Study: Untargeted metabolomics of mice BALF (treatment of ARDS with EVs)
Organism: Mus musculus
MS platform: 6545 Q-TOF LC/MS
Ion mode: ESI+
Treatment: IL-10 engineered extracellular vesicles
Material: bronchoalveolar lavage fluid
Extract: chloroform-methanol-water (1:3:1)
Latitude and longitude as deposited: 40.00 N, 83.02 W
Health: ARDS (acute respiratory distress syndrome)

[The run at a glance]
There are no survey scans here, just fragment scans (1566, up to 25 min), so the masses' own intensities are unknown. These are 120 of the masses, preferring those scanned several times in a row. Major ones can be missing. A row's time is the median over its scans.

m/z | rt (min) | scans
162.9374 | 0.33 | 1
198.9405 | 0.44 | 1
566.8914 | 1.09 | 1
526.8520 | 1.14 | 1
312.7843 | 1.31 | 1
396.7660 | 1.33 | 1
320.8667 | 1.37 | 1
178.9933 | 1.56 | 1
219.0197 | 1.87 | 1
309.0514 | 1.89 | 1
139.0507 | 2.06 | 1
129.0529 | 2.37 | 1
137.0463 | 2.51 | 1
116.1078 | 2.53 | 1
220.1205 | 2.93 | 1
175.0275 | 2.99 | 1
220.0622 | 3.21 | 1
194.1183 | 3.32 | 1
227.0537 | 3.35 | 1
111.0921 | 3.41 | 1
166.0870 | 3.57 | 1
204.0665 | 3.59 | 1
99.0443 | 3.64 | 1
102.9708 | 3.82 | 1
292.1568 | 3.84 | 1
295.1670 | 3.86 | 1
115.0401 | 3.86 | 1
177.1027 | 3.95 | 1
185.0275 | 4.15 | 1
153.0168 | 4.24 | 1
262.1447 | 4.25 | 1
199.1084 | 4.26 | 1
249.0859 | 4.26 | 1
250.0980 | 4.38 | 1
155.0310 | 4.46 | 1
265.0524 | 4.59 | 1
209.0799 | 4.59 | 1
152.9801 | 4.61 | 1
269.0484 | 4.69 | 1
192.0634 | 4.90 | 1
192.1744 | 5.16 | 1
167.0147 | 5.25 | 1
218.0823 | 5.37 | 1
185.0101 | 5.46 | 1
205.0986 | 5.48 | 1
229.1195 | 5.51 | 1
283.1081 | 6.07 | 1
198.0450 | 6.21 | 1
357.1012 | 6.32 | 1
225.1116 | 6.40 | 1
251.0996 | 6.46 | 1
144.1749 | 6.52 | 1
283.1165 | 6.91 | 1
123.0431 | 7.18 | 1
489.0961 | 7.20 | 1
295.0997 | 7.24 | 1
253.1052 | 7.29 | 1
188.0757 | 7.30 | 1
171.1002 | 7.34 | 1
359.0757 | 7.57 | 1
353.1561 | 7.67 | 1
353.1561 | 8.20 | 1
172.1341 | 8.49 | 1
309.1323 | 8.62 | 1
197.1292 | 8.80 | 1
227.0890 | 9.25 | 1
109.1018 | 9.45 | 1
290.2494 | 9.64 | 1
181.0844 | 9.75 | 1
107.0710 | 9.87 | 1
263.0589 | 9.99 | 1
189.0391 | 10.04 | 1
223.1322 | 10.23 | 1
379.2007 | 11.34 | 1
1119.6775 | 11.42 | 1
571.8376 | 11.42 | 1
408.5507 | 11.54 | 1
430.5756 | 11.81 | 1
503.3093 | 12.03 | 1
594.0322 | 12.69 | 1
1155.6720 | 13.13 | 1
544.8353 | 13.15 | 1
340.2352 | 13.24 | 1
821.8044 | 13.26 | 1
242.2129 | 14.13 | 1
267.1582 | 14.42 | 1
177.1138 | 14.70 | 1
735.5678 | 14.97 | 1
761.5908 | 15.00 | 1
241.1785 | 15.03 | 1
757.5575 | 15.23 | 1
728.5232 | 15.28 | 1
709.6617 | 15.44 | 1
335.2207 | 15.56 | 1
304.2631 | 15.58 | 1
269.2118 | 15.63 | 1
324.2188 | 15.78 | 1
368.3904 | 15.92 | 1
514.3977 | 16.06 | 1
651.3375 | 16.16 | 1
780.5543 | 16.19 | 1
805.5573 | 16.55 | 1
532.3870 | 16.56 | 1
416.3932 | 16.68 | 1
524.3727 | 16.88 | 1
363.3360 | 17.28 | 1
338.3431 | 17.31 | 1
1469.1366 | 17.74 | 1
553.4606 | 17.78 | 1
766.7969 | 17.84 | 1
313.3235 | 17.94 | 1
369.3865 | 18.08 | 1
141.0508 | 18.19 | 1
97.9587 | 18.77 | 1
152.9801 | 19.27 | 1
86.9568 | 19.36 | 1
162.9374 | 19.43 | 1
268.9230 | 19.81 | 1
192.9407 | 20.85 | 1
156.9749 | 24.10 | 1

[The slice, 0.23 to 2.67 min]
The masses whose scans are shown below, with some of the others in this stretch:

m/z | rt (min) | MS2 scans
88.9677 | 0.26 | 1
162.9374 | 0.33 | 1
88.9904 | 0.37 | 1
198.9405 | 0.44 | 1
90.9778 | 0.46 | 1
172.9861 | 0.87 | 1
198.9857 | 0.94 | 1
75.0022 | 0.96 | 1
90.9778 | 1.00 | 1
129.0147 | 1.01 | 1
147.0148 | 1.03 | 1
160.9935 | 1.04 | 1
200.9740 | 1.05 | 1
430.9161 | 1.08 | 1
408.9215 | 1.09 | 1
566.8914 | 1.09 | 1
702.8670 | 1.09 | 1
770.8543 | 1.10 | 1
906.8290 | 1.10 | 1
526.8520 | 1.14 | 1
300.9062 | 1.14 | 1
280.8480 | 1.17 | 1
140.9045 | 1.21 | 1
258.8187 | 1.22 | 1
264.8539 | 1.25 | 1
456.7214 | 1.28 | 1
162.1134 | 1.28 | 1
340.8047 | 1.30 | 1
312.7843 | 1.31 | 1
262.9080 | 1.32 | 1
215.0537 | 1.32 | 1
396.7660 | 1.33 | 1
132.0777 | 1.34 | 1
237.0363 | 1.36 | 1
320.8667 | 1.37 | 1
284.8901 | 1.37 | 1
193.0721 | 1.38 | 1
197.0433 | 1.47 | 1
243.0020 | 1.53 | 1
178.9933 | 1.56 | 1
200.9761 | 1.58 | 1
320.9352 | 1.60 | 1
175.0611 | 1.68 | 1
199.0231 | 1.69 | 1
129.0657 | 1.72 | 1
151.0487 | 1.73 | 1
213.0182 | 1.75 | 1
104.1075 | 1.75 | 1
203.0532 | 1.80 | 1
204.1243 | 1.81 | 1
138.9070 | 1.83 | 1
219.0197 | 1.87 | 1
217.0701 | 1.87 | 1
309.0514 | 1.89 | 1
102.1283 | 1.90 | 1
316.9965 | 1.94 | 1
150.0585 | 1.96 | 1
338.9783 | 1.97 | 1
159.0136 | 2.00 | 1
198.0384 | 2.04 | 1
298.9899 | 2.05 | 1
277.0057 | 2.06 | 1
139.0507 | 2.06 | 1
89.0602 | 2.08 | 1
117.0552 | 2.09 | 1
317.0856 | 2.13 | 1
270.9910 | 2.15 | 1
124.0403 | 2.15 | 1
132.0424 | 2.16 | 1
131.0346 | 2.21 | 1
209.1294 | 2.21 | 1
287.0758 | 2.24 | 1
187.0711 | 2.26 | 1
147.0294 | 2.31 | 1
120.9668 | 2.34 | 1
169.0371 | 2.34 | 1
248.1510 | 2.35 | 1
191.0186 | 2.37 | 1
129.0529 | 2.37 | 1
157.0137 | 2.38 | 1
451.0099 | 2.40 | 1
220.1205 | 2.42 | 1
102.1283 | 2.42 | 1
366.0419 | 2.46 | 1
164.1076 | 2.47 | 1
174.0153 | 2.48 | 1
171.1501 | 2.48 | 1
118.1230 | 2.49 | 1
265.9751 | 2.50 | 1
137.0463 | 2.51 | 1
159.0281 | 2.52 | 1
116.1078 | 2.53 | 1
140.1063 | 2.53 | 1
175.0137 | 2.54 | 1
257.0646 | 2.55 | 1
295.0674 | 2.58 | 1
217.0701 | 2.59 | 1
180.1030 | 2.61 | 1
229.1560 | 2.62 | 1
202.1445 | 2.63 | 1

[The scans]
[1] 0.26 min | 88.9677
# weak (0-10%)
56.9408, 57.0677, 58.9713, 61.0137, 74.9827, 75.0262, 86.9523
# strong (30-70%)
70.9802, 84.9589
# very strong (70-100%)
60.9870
Likely inorganic or metal-containing ion.

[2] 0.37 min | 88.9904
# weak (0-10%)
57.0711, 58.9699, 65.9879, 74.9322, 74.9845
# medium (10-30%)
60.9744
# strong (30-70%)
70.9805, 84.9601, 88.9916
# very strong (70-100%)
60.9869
Likely inorganic or metal-containing ion.

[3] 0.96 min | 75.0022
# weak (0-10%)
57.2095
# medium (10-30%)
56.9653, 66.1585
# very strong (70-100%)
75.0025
Likely inorganic or metal-containing ion. This scan alone may not settle the call.

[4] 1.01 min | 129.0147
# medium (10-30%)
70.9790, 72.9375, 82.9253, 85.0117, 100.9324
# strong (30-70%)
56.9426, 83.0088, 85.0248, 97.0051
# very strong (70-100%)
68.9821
Likely inorganic or metal-containing ion.

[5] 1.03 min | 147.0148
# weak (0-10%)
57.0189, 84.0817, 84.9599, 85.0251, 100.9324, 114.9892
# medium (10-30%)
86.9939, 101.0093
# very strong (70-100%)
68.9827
Likely inorganic or metal-containing ion.

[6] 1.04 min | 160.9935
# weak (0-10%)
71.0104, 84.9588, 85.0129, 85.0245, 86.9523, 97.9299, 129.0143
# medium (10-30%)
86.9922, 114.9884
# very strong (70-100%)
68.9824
Likely inorganic or metal-containing ion.

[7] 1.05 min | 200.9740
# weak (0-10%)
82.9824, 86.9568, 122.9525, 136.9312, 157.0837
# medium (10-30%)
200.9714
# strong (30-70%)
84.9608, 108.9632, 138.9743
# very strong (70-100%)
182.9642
Likely inorganic or metal-containing ion.

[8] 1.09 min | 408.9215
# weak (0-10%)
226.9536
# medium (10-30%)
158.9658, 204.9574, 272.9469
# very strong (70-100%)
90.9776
Likely inorganic or metal-containing ion.

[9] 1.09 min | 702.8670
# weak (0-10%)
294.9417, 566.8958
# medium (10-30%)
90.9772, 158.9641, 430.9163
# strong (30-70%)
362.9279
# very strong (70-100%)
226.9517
Likely salt cluster ion.

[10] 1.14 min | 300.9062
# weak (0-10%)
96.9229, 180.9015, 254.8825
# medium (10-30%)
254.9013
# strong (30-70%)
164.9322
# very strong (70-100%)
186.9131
Likely inorganic or metal-containing ion.

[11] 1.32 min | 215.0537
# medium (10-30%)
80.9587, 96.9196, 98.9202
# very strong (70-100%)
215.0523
Ion formula C7H12NaO6+; adduct and structure open. This ion alone may not settle the call.

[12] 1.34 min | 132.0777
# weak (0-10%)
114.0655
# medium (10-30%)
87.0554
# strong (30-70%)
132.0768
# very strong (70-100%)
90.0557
[M+H]+ of C4H9N3O2, probably Creatine, CN(CC(=O)O)C(=N)N. Likely class: Carboxylic acids and derivatives.
Possible structures for C4H9N3O2 [M+H]+ (probability):
- Creatine, CN(CC(=O)O)C(=N)N, p=86%
- not listed, p=14%
Fragment ions:
- 87.0554 C3H7N2O+ loss of CH3NO
- 90.0557 C3H8NO2+ loss of CH2N2
- 114.0655 C4H8N3O+ loss of H2O
- 132.0768 C4H10N3O2+ (precursor)

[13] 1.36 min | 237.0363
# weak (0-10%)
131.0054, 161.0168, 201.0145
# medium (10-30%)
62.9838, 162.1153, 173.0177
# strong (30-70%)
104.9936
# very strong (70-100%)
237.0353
Precursor loses 2 H2O to 201.0145, C5H8O4 to 104.9936. No formula scored well. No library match.

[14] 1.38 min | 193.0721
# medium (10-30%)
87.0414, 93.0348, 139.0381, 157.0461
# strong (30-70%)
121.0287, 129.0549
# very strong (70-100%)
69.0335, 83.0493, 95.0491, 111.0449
Neutral formula C7H12O6 ([M+H]+); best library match Quinic acid, SMILES O=C(O)C1(O)CC(O)C(O)C(O)C1. Regioisomers cannot be ruled out by MS2. Compound class: Organooxygen compounds.
Fragment ions:
- 69.0335 C4H5O+
- 83.0493 C5H7O+
- 93.0348 C6H5O+
- 95.0491 C6H7O+
- 111.0449 C6H7O2+
- 121.0287 C7H5O2+
- 129.0549 C6H9O3+ loss of CH2O2 + H2O
- 139.0381 C7H7O3+ loss of 3 H2O

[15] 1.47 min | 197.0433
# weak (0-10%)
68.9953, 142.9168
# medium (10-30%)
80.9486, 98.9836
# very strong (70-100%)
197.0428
Best ion formula, uncertain: C7H10NaO5+.
Fragment ions:
- 68.9953 CH2NaO2+
- 197.0428 C7H10NaO5+ (precursor)

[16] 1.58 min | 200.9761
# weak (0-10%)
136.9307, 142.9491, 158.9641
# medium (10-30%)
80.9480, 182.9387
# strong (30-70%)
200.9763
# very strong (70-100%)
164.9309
Likely inorganic or metal-containing ion.

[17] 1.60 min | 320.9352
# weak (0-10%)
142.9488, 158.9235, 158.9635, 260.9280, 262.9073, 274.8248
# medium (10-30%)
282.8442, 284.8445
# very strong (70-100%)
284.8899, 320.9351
Likely inorganic or metal-containing ion.

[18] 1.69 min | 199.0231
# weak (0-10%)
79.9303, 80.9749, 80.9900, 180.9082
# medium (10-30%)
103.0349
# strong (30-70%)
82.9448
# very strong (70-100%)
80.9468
Ion formula C6H8NaO6+; adduct and structure open. This ion alone may not settle the call. Some main peaks are unassigned, so the spectrum may be mixed.

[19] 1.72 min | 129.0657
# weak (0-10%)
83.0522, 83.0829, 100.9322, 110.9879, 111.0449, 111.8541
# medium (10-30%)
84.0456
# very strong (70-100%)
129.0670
Best ion formula, uncertain: C5H9N2O2+.
Possible structures for C5H10N2O3 [M+H-H2O]+ (probability):
- Glutamine, NC(=O)CCC(N)C(=O)O, p=15%
- not listed, p=85%
Fragment ions:
- 84.0456 C4H6NO+ loss of CH3NO
- 129.0670 C5H9N2O2+ (precursor)

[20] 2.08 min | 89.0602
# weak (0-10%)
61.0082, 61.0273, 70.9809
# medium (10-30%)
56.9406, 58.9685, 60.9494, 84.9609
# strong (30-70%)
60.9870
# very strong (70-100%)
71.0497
Likely formula C4H8O2 ([M+H]+, ion C4H9O2+).

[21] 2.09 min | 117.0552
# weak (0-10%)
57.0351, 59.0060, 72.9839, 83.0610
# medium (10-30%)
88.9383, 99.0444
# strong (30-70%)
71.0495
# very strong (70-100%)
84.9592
Ion formula C5H9O3+; adduct and structure open. Some main peaks are unassigned, so the spectrum may be mixed.

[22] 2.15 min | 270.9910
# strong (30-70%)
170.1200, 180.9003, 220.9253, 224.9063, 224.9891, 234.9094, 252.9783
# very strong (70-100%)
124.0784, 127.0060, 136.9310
Precursor loses H2O to 252.9783. No formula scored well. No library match.

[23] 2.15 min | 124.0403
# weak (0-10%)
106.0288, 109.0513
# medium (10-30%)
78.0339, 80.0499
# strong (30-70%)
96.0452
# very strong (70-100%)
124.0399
[M+H]+ of C6H5NO2, probably nicotinic acid, O=C(O)c1cccnc1. Likely class: Pyridines and derivatives.
Possible structures for C6H5NO2 [M+H]+ (probability):
- nicotinic acid, O=C(O)c1cccnc1, p=85%
- not listed, p=15%
Fragment ions:
- 78.0339 C5H4N+ loss of CH2O2
- 80.0499 C5H6N+ loss of CO2
- 96.0452 C5H6NO+ loss of CO
- 106.0288 C6H4NO+ loss of H2O
- 124.0399 C6H6NO2+ (precursor)

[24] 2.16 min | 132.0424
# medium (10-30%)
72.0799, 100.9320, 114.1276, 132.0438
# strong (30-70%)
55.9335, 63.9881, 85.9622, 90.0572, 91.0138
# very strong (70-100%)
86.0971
No formula scored well. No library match.

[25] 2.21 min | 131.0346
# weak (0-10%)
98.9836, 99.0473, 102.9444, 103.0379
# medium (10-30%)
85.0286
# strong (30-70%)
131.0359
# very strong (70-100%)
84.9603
Precursor loses CH2O2 to 85.0286. No formula scored well. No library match.

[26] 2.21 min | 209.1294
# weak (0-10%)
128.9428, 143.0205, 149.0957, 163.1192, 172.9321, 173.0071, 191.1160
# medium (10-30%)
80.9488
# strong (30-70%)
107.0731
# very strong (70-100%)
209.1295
Best ion formula, uncertain: C11H17N2O2+.
Fragment ions:
- 149.0957 C10H13O+ loss of CH4N2O
- 209.1295 C11H17N2O2+ (precursor)

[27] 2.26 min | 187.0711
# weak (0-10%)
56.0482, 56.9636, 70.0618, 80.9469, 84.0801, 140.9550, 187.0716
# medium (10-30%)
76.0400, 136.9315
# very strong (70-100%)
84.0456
Ranked ion formulas (unconfirmed): C7H11N2O4+ 0.34. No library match.

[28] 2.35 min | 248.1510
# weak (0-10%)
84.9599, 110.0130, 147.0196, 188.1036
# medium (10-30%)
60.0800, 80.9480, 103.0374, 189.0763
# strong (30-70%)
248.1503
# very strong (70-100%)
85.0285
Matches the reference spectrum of CAR 4:0;O: C11H21NO5, ion [M+H]+. Only the carbons, unsaturation and extra oxygens of the chain are known.
Fragment ions:
- 60.0800 C3H10N+
- 85.0285 C4H5O2+
- 189.0763 C8H13O5+ loss of C3H9N
- 248.1503 C11H22NO5+ (precursor)

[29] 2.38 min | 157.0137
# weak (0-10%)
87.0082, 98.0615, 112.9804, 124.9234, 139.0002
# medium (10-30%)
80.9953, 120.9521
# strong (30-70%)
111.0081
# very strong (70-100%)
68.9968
Likely formula C6H4O5 ([M+H]+, ion C6H5O5+).
Possible structures for C6H4O5 [M+H]+ (probability):
- 4-hydroxy-6-oxopyran-2-carboxylic acid, O=C(O)c1cc(O)cc(=O)o1, p=9%
- 2-hydroxy-6-oxopyran-4-carboxylic acid, O=C(O)c1cc(O)oc(=O)c1, p=9%
- 4-hydroxy-6-oxopyran-3-carboxylic acid, O=C(O)c1coc(=O)cc1O, p=6%
- not listed, p=76%
Fragment ions:
- 68.9968 C3HO2+ loss of C3H4O3
- 87.0082 C3H3O3+ loss of C3H2O2
- 111.0081 C5H3O3+ loss of CH2O2

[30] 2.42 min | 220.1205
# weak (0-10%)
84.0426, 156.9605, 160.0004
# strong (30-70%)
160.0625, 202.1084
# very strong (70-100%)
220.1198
Likely formula C10H13N5O ([M+H]+, ion C10H14N5O+). Likely class: Imidazopyrimidines.
Possible structures for C10H13N5O [M+H]+ (probability):
- Zeatin, CC(=CCNc1nc[nH]c2ncnc1-2)CO, p=43%
- 1-(6-amino-7H-purin-2-yl)-3-methylbut-2-en-1-ol, CC(C)=CC(O)c1nc(N)c2[nH]cnc2n1, p=10%
- C=C(C)C(O)CNc1ncnc2nc[nH]c12 (in silico), p=4%
- CC(C)C1Nc2c3ncnc-3ncn2C1O (in silico), p=3%
- not listed, p=40%
Fragment ions:
- 160.0625 C7H6N5+ loss of C3H8O
- 202.1084 C10H12N5+ loss of H2O
- 220.1198 C10H14N5O+ (precursor)

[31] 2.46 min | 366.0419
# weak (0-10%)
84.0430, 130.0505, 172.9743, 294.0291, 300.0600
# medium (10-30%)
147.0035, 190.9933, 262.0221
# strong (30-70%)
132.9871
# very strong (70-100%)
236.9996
Precursor loses C5H7NO3 to 236.9996. Ranked ion formulas (unconfirmed): C14H12N3O7S+ 0.22. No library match.

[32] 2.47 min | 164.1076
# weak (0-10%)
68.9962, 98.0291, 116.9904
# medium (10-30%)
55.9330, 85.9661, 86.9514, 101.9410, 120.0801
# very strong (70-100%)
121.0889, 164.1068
Likely formula C10H13NO ([M+H]+, ion C10H14NO+).
Possible structures for C10H13NO [M+H]+ (probability):
- 2,3-Dihydro-5,6-dimethyl-1H-pyrrolizine-7-carboxaldehyde, Cc1c(C=O)c2n(c1C)CCC2, p=26%
- 2,6-diethylpyridine-4-carbaldehyde, CCc1cc(C=O)cc(CC)n1, p=6%
- CC(=O)c1cc(C(C)C)ccn1, p=4%
- not listed, p=64%
Fragment ions:
- 120.0801 C8H10N+ loss of C2H4O
- 164.1068 C10H14NO+ (precursor)

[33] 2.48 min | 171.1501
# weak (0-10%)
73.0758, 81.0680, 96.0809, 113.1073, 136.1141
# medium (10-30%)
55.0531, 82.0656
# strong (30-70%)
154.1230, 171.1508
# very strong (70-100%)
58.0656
Likely formula C9H18N2O ([M+H]+, ion C9H19N2O+).
Possible structures for C9H18N2O [M+H]+ (probability):
- CC1(C)CC(=NO)CC(C)(C)N1, p=38%
- not listed, p=62%
Fragment ions:
- 55.0531 C4H7+
- 58.0656 C3H8N+
- 73.0758 C3H9N2+ loss of C6H10O
- 82.0656 C5H8N+ loss of C4H11NO
- 96.0809 C6H10N+ loss of C3H9NO
- 113.1073 C6H13N2+ loss of C3H6O
- 154.1230 C9H16NO+ loss of NH3
- 171.1508 C9H19N2O+ (precursor)

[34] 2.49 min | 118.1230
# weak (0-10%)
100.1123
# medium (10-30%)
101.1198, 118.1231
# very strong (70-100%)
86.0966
Ion formula C6H16NO+; adduct and structure open.
Possible structures for C6H15NO [M+H]+ (probability):
- N,N-diethylethanamine oxide, CC[N+]([O-])(CC)CC, p=34%
- not listed, p=66%
Fragment ions:
- 86.0966 C5H12N+ loss of CH4O
- 100.1123 C6H14N+ loss of H2O
- 118.1231 C6H16NO+ (precursor)

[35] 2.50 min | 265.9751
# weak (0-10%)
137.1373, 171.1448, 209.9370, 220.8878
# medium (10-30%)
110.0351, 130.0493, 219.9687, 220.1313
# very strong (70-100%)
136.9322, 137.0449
Precursor loses CH2O2 to 219.9687, C5H7NO3 to 136.9322. No formula scored well. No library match.

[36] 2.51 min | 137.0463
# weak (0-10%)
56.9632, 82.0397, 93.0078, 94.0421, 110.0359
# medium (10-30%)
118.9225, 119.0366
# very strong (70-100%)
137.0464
Likely formula C5H4N4O ([M+H]+, ion C5H5N4O+). Likely class: Imidazopyrimidines. This scan alone may not settle the call.
Possible structures for C5H4N4O [M+H]+ (probability):
- Hypoxanthine, Oc1ncnc2nc[nH]c12, p=40%
- Allopurinol, Oc1ncnc2n[nH]cc12, p=13%
- 3H-[1,2,4]triazolo[1,5-c]pyrimidin-7-one, O=c1cc2nc[nH]n2cn1, p=7%
- 8H-purin-2-ol, Oc1ncc2c(n1)=NCN=2, p=6%
- not listed, p=34%
Fragment ions:
- 82.0397 C3H4N3+ loss of C2HNO
- 110.0359 C4H4N3O+ loss of HCN
- 119.0366 C5H3N4+ loss of H2O
- 137.0464 C5H5N4O+ (precursor)

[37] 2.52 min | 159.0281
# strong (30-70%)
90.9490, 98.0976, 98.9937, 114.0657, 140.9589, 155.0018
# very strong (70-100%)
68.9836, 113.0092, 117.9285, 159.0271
Elutes with scan 36, and together they fit one molecule, C5H4N4O, as [M+H]+ there and [M+Na]+ here. So this ion is probably C5H4N4NaO+.

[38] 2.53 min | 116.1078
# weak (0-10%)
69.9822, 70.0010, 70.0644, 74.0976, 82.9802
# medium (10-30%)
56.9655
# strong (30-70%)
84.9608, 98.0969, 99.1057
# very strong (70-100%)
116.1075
Ion formula C6H14NO+; adduct and structure open.
Fragment ions:
- 70.0644 C4H8N+ loss of C2H6O
- 74.0976 C4H12N+ loss of C2H2O
- 98.0969 C6H12N+ loss of H2O
- 116.1075 C6H14NO+ (precursor)

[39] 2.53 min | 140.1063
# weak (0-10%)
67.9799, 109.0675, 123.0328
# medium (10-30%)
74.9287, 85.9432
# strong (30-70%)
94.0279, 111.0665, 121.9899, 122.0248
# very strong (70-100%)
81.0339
Best ion formula, uncertain: C6H15NNaO+. This ion alone may not settle the call. Some main peaks are unassigned, so the spectrum may be mixed.

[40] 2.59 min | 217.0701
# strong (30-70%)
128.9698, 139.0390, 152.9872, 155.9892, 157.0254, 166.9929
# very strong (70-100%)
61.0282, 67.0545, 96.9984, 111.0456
No formula scored well. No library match.

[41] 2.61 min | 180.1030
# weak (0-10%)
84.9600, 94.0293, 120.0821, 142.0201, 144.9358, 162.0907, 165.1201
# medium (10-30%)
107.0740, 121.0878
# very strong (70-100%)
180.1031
Likely formula C10H13NO2 ([M+H]+, ion C10H14NO2+).
Possible structures for C10H13NO2 [M+H]+ (probability):
- Sulcatin, Cc1cc[n+](C)cc1CCC(=O)[O-], p=7%
- CC(C)c1ccnc(C(=O)CO)c1 (in silico), p=4%
- not listed, p=89%
Fragment ions:
- 94.0293 C5H4NO+ loss of C5H10O
- 120.0821 C8H10N+ loss of C2H4O2
- 162.0907 C10H12NO+ loss of H2O
- 180.1031 C10H14NO2+ (precursor)

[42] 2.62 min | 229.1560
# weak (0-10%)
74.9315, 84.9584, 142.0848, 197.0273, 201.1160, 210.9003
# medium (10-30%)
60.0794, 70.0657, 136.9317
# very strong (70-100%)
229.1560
Best ion formula, uncertain: C11H21N2O3+. This spectrum alone may not be enough to confirm it.

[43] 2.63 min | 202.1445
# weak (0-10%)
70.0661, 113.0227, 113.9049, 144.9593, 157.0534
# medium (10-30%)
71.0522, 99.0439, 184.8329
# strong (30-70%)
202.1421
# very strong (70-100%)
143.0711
Ion formula C10H20NO3+; adduct and structure open.
Fragment ions:
- 70.0661 C4H8N+
- 99.0439 C5H7O2+
- 143.0711 C7H11O3+ loss of C3H9N
- 202.1421 C10H20NO3+ (precursor)

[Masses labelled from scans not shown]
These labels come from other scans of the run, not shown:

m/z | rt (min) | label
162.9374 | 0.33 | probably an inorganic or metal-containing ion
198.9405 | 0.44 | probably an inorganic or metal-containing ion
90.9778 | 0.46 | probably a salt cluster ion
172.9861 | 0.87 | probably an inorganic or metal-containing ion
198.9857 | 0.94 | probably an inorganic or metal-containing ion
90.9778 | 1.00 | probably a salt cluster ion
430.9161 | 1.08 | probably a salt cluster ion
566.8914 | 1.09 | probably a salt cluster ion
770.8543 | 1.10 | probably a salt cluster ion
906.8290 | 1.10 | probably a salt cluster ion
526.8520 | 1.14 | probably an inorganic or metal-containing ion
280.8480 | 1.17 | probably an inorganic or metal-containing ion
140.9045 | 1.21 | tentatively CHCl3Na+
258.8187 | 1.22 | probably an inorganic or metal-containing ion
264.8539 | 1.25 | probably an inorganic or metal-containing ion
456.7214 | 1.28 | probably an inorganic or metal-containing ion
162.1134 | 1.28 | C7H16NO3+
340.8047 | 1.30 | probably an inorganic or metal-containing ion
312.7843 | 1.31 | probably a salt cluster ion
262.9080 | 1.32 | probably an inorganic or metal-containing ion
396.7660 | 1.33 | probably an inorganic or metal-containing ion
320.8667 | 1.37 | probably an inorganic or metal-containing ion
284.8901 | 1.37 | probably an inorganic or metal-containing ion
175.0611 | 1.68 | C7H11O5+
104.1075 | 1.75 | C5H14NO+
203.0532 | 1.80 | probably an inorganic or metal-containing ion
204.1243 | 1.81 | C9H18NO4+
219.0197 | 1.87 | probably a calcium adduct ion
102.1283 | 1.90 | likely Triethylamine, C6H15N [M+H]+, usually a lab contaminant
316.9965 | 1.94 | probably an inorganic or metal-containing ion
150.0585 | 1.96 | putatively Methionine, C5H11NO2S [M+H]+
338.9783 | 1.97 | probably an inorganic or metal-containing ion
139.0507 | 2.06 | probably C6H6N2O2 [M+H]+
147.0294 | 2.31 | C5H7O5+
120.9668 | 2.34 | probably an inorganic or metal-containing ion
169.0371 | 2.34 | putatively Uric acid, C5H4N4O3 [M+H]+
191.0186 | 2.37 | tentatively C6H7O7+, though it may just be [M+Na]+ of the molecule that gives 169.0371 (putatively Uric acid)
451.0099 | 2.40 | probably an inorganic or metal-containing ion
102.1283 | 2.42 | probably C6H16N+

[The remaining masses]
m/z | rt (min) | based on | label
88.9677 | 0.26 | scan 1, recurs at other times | probably an inorganic or metal-containing ion (perhaps background, or a peak's tail)
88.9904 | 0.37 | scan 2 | probably an inorganic or metal-containing ion
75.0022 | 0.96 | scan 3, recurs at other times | probably an inorganic or metal-containing ion (perhaps background, or a peak's tail)
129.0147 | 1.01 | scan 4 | probably an inorganic or metal-containing ion
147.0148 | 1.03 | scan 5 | probably an inorganic or metal-containing ion
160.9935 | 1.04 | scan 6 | probably an inorganic or metal-containing ion
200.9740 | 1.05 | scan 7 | probably an inorganic or metal-containing ion
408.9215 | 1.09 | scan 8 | probably an inorganic or metal-containing ion
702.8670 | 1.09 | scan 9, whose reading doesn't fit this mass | unassigned
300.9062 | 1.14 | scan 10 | probably an inorganic or metal-containing ion
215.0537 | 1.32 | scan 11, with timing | probably [M+Na]+ of the molecule that gives 193.0721 (putatively Quinic acid)
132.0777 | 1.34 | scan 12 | likely Creatine, C4H9N3O2 [M+H]+
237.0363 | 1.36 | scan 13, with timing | probably [M+2Na-H]+ of the molecule that gives 193.0721 (putatively Quinic acid)
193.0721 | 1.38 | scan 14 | putatively Quinic acid, C7H12O6 [M+H]+
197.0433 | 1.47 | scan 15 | tentatively C7H10NaO5+
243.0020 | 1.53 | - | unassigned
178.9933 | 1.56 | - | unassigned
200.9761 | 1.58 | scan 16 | probably an inorganic or metal-containing ion
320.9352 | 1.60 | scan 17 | probably an inorganic or metal-containing ion
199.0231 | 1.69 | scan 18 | probably C6H8NaO6+ (the spectrum may be mixed)
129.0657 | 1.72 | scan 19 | tentatively C5H9N2O2+
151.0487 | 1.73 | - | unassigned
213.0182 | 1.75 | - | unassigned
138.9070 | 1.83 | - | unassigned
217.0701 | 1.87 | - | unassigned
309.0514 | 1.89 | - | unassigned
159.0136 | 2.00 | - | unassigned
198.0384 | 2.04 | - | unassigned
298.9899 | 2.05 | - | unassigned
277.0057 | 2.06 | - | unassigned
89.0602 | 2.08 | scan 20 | probably C4H8O2 [M+H]+
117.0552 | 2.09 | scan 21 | probably C5H9O3+ (the spectrum may be mixed)
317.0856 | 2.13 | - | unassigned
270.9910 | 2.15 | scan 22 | unassigned
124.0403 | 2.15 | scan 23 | likely nicotinic acid, C6H5NO2 [M+H]+
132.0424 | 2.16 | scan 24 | unassigned
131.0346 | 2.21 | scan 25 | unassigned
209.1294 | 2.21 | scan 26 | tentatively C11H17N2O2+
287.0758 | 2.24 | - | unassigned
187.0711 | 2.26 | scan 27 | unassigned
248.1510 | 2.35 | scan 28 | putatively CAR 4:0;O, C11H21NO5 [M+H]+
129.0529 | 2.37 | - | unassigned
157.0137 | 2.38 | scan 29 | probably C6H4O5 [M+H]+
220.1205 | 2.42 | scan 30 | probably C10H13N5O [M+H]+
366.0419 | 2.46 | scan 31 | unassigned
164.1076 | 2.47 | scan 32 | probably C10H13NO [M+H]+
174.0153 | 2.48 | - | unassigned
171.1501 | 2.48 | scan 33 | probably C9H18N2O [M+H]+
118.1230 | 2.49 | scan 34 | C6H16NO+
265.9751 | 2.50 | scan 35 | unassigned
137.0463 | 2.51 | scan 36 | probably C5H4N4O [M+H]+
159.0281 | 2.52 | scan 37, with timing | probably [M+Na]+ of the molecule that gives 137.0463 (C5H4N4O)
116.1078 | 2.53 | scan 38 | C6H14NO+
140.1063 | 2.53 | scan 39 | tentatively C6H15NNaO+ (the spectrum may be mixed)
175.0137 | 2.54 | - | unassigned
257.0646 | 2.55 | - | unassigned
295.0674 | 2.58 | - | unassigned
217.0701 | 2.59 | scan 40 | unassigned
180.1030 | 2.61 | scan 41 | probably C10H13NO2 [M+H]+
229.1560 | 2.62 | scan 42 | tentatively C11H21N2O3+
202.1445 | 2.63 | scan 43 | C10H20NO3+

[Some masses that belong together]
- At 1.38 min, 3 masses probably come from one molecule, putatively Quinic acid (C7H12O6): 193.0721 [M+H]+, 215.0537 [M+Na]+ and 237.0363 [M+2Na-H]+.
- At 2.51 min, 2 masses probably come from one molecule, C5H4N4O: 137.0463 [M+H]+ and 159.0281 [M+Na]+.